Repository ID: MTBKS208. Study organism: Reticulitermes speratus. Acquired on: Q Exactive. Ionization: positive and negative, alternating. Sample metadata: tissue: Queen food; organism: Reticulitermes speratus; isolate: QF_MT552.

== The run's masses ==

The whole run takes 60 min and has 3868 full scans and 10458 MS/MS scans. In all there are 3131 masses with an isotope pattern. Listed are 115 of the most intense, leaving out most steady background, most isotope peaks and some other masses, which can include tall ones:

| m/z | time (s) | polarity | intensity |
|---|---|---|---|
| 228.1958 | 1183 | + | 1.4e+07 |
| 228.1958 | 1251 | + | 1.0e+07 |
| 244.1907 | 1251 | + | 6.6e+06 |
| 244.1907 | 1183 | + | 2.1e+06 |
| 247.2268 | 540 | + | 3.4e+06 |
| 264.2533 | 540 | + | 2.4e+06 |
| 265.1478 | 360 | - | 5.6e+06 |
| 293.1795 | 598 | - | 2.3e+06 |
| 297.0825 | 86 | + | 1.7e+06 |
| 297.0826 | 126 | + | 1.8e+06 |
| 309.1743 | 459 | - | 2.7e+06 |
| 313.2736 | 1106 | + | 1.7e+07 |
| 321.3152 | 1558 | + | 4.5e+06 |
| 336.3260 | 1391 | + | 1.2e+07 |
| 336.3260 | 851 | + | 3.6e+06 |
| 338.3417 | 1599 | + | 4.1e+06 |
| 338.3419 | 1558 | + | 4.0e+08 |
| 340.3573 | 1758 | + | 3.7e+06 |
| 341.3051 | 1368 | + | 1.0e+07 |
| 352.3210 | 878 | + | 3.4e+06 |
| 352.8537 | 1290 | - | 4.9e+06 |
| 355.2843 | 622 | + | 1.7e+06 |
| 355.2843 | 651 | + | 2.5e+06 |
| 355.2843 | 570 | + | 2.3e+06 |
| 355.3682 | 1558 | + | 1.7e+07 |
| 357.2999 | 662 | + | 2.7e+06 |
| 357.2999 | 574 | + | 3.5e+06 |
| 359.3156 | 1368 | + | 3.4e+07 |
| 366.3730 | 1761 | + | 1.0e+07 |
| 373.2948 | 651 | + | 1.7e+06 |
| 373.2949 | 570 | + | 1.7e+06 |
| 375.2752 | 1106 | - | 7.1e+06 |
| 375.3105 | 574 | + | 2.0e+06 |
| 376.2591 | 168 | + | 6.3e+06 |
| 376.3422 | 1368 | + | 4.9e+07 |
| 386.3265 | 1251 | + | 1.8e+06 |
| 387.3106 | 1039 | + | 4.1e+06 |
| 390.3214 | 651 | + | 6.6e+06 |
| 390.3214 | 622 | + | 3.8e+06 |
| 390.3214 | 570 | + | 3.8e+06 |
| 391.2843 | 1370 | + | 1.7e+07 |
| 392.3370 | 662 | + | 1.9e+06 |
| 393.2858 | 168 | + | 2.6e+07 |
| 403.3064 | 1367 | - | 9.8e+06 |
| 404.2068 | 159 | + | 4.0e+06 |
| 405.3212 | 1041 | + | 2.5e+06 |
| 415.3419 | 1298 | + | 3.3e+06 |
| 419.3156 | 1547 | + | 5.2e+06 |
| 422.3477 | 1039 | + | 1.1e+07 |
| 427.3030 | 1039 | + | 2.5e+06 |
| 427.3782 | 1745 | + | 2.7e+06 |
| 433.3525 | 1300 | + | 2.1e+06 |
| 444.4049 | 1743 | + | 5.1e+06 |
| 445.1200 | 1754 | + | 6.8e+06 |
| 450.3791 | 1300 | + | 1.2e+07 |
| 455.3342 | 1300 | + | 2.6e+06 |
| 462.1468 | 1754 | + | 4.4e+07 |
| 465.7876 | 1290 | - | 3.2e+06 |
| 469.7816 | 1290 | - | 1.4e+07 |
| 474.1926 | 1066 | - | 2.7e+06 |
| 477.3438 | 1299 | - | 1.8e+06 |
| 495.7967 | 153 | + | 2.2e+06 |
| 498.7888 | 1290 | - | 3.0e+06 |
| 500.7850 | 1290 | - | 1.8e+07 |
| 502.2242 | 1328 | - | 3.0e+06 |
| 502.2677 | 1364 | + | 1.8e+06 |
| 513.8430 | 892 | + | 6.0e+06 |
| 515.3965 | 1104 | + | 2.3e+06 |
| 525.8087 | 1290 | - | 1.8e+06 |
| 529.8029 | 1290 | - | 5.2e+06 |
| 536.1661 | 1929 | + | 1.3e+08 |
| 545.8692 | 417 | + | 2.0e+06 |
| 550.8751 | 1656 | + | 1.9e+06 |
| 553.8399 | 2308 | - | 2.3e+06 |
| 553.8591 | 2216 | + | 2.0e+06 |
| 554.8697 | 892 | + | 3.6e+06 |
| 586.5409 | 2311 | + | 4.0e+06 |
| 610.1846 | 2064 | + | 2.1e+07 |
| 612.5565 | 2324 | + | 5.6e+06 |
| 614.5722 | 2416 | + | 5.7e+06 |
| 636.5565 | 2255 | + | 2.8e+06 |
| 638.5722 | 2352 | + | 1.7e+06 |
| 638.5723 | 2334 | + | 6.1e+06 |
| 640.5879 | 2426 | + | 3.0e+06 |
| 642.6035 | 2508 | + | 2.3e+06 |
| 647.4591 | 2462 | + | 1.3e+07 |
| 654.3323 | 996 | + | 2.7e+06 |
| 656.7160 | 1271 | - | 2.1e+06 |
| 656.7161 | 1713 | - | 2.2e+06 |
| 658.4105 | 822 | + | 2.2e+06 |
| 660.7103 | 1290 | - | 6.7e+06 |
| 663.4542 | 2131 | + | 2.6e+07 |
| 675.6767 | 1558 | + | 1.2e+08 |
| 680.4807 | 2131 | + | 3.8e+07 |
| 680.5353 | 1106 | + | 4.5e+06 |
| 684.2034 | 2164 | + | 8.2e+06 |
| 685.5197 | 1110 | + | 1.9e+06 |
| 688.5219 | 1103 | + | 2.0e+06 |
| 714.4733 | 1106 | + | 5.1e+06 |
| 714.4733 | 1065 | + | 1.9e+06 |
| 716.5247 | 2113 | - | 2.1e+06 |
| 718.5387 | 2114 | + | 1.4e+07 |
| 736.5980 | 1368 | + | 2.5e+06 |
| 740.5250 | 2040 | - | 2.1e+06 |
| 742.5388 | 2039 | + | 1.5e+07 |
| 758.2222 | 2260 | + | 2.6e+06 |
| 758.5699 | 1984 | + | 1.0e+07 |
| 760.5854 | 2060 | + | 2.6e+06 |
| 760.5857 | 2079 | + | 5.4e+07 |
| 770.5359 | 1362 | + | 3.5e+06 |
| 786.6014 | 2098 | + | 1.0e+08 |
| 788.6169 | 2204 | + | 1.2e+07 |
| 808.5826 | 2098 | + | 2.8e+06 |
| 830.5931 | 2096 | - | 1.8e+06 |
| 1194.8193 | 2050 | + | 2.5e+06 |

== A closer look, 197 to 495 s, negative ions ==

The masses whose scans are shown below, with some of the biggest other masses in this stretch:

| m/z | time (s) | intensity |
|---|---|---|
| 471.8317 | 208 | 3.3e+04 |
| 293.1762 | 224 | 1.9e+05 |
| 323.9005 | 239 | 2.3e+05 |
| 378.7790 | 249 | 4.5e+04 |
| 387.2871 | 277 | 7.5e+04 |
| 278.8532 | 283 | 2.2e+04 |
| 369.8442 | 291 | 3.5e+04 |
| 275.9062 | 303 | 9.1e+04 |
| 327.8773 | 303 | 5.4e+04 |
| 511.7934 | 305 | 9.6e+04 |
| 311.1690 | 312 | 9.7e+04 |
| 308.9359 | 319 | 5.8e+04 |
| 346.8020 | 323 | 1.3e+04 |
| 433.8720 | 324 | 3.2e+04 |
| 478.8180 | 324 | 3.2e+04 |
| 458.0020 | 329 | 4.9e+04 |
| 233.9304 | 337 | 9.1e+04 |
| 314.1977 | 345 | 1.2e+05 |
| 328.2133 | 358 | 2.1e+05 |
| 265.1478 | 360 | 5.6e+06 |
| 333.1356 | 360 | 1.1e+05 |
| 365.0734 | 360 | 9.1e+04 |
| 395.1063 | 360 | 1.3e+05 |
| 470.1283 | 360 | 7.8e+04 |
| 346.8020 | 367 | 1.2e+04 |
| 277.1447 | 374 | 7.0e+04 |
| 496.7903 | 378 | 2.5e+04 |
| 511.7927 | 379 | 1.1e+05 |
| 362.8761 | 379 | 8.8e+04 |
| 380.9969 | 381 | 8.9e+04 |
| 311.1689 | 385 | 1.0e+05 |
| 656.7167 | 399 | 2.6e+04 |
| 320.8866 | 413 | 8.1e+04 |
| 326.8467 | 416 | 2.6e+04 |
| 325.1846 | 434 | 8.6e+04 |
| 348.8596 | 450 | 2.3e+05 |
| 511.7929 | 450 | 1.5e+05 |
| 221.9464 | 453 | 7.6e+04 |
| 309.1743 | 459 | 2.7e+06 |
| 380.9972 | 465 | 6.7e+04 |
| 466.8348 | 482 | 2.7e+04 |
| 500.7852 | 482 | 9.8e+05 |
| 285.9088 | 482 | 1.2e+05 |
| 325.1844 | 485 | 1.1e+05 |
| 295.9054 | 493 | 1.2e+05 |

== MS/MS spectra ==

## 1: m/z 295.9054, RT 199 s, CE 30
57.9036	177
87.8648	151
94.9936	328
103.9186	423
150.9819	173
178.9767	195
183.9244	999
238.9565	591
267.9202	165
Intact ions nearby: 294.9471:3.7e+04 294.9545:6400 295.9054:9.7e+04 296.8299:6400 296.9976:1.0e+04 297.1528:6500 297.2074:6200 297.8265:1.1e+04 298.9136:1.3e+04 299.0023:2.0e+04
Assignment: Reads as inorganic or metal-containing ion. Estimated probability 0.80.

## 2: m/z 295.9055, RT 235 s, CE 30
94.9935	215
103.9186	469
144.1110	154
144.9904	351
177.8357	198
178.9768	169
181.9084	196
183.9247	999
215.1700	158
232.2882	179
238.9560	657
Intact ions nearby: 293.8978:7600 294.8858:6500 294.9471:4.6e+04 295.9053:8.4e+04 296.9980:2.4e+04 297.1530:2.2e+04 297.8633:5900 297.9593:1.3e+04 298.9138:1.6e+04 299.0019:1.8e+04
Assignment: Reads as inorganic or metal-containing ion. Estimated probability 0.80.

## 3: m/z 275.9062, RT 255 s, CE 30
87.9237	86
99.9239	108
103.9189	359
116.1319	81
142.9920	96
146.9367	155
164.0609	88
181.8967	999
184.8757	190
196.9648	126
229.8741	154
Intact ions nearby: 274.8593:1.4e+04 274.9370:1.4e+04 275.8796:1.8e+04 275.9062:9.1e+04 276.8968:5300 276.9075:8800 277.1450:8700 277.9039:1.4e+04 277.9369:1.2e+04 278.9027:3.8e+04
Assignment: Reads as inorganic or metal-containing ion. Estimated probability 0.80.

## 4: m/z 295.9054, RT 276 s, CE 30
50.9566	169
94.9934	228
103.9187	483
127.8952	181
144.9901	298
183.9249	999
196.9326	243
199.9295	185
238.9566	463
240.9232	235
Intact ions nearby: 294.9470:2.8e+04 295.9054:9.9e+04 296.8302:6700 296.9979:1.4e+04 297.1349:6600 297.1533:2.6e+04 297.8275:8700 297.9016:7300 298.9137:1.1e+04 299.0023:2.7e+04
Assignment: Reads as inorganic or metal-containing ion. Estimated probability 0.80.

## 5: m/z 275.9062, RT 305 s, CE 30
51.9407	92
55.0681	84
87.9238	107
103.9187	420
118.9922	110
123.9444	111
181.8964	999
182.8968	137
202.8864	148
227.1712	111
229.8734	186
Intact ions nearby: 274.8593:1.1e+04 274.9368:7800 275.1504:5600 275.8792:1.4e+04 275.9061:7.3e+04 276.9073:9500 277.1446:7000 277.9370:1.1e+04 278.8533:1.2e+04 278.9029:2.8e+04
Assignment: Reads as inorganic or metal-containing ion. Estimated probability 0.80.

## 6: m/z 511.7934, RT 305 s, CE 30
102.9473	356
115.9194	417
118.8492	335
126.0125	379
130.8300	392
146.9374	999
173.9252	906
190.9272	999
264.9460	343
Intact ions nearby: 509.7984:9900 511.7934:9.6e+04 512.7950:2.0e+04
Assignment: Reads as inorganic or metal-containing ion. Estimated probability 0.80.

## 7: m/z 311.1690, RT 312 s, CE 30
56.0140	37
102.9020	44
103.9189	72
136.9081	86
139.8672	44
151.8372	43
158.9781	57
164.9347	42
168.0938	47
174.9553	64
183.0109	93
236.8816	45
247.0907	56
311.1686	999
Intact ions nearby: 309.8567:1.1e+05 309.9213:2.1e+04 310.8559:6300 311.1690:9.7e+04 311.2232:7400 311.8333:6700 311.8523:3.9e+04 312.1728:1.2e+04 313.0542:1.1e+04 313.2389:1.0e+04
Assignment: Tentative composition C17H27O3S-. This scan alone may not settle the call.

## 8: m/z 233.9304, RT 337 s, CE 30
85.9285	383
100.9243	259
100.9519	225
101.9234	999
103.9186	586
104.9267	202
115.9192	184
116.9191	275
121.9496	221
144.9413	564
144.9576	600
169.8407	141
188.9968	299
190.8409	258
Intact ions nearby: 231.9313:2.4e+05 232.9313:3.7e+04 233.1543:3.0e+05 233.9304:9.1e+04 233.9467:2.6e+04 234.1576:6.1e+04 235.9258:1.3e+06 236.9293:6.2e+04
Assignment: Reads as inorganic or metal-containing ion. Estimated probability 0.80. The spectrum may be mixed.

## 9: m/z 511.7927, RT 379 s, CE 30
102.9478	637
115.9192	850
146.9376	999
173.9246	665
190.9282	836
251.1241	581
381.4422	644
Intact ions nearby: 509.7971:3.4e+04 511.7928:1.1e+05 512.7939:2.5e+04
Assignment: Reads as inorganic or metal-containing ion. Estimated probability 0.80.

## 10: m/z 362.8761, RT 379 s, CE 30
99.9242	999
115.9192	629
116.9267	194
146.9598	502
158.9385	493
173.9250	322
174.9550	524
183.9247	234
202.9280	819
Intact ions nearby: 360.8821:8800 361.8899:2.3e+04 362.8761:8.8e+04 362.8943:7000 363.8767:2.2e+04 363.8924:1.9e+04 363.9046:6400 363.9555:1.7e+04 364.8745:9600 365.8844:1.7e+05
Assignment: Reads as inorganic or metal-containing ion. Estimated probability 0.80.

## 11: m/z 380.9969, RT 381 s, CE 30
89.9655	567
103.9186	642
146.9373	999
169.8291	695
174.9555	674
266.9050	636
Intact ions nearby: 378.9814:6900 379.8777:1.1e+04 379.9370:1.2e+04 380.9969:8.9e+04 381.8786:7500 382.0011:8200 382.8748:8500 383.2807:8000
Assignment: Reads as inorganic or metal-containing ion. Estimated probability 0.65.

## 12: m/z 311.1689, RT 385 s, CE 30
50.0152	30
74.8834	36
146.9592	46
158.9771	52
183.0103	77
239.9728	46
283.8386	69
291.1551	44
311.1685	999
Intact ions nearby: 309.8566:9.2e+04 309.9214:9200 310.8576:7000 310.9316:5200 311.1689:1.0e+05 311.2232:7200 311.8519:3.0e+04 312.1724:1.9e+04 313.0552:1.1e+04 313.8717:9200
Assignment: The ion is C17H27O3S-. This scan alone may not settle the call.

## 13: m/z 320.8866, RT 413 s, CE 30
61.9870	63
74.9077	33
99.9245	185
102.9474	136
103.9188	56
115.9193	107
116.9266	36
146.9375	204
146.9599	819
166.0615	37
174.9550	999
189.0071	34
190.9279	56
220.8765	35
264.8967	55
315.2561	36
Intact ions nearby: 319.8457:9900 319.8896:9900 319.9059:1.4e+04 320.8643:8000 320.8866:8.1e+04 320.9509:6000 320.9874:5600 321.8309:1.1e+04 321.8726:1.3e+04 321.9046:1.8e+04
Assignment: Reads as inorganic or metal-containing ion. Estimated probability 0.80.

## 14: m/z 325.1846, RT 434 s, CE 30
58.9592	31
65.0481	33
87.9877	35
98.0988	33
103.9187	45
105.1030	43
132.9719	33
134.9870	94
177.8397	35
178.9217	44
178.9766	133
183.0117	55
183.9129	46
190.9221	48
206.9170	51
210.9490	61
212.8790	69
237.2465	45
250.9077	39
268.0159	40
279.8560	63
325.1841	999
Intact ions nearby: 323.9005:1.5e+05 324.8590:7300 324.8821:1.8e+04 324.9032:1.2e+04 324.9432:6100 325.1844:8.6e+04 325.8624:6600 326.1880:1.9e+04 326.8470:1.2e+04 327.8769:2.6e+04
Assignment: Tentative composition C18H29O3S-.

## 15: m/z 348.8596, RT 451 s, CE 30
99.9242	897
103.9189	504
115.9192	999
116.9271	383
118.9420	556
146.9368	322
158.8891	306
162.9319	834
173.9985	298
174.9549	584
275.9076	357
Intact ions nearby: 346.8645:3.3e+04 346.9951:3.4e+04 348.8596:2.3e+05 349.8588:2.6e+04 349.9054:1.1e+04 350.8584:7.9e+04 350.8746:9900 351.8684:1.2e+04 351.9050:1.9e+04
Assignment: Reads as inorganic or metal-containing ion. Estimated probability 0.80.

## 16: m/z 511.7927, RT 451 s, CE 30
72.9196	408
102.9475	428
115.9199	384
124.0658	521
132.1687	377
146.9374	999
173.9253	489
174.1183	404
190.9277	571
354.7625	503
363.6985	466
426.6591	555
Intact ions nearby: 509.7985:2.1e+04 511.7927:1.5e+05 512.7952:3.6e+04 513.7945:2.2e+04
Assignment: Reads as inorganic or metal-containing ion. Estimated probability 0.65.

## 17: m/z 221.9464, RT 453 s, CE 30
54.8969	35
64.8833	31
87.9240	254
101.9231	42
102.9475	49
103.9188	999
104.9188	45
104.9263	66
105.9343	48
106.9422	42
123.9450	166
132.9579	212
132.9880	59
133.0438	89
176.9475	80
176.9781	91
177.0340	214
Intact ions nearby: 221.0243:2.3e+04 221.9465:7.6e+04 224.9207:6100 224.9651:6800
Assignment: Reads as inorganic or metal-containing ion. Estimated probability 0.80.

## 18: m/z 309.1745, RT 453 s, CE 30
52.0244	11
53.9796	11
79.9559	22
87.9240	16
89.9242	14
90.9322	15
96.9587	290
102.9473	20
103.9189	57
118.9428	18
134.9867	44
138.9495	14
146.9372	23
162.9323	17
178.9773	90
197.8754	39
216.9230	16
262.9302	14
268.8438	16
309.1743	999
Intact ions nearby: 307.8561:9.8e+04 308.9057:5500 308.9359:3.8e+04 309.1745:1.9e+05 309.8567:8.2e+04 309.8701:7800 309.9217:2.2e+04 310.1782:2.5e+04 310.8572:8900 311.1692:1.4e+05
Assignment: The ion is C14H29O5S-. This scan alone may not settle the call.

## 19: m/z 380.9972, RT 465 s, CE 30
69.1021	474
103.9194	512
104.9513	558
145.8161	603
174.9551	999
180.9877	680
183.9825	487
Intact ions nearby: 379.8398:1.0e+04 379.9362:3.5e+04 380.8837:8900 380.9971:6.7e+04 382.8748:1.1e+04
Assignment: Reads as inorganic or metal-containing ion. Estimated probability 0.65.

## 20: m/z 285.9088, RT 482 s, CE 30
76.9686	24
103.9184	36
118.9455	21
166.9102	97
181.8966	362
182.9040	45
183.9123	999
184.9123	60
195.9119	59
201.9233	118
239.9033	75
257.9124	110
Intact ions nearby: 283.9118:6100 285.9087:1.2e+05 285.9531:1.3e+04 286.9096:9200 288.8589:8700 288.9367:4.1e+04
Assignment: Reads as inorganic or metal-containing ion. Estimated probability 0.80.

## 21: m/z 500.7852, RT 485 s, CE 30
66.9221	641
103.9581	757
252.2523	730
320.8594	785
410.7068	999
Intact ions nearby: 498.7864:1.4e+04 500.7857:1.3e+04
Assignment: Reads as inorganic or metal-containing ion. Estimated probability 0.65.

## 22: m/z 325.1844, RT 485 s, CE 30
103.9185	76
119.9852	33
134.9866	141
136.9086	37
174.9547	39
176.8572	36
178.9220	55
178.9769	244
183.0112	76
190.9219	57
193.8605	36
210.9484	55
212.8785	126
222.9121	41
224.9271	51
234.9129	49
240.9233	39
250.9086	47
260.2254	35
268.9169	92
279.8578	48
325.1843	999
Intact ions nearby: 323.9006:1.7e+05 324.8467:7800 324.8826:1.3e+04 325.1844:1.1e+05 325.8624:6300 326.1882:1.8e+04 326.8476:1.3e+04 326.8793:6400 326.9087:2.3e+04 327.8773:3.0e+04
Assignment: Tentative composition C18H29O3S-.

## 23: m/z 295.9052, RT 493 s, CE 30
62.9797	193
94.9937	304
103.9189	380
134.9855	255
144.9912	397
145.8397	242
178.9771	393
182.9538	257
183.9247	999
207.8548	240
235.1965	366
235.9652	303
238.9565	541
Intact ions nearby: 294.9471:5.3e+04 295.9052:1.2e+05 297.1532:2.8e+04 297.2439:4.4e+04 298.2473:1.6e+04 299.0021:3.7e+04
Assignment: Reads as inorganic or metal-containing ion. Estimated probability 0.80.

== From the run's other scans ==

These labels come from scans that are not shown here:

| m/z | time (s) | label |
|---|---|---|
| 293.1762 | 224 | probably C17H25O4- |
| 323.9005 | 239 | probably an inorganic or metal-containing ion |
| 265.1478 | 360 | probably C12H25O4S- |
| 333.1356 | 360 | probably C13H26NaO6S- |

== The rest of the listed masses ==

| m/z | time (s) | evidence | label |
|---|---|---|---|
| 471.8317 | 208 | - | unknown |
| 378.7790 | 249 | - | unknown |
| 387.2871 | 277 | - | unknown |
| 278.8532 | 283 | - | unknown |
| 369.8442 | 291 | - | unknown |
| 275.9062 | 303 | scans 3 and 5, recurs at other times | probably an inorganic or metal-containing ion (perhaps background, or a peak's tail) |
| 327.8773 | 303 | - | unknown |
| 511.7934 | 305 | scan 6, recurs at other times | probably an inorganic or metal-containing ion (perhaps background, or a peak's tail) |
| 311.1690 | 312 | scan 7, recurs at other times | tentatively C17H27O3S- (perhaps background, or a peak's tail) |
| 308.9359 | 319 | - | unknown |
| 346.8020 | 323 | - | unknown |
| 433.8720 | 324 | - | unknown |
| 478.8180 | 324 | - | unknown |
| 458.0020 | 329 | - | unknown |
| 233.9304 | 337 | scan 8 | probably an inorganic or metal-containing ion |
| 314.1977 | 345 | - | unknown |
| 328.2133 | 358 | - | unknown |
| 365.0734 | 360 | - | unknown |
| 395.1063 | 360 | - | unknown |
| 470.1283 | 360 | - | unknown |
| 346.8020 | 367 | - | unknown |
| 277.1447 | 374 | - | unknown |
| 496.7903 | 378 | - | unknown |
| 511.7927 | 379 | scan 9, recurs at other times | probably an inorganic or metal-containing ion (perhaps background, or a peak's tail) |
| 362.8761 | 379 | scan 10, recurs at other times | probably an inorganic or metal-containing ion (perhaps background, or a peak's tail) |
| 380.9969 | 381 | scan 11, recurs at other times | probably an inorganic or metal-containing ion (perhaps background, or a peak's tail) |
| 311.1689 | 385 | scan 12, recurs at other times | probably C17H27O3S- (perhaps background, or a peak's tail) |
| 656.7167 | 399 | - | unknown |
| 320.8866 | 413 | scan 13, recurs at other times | probably an inorganic or metal-containing ion (perhaps background, or a peak's tail) |
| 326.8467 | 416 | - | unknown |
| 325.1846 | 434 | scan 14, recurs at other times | tentatively C18H29O3S- (perhaps background, or a peak's tail) |
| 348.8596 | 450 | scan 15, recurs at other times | probably an inorganic or metal-containing ion (perhaps background, or a peak's tail) |
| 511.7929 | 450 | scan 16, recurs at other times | probably an inorganic or metal-containing ion (perhaps background, or a peak's tail) |
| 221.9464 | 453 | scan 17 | probably an inorganic or metal-containing ion |
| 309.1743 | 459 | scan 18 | probably C14H29O5S- |
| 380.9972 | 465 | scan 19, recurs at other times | probably an inorganic or metal-containing ion (perhaps background, or a peak's tail) |
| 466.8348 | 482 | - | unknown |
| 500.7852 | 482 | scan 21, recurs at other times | probably an inorganic or metal-containing ion (perhaps background, or a peak's tail) |
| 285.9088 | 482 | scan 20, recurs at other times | probably an inorganic or metal-containing ion (perhaps background, or a peak's tail) |
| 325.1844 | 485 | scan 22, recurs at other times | tentatively C18H29O3S- (perhaps background, or a peak's tail) |
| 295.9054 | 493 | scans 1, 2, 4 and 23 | probably an inorganic or metal-containing ion |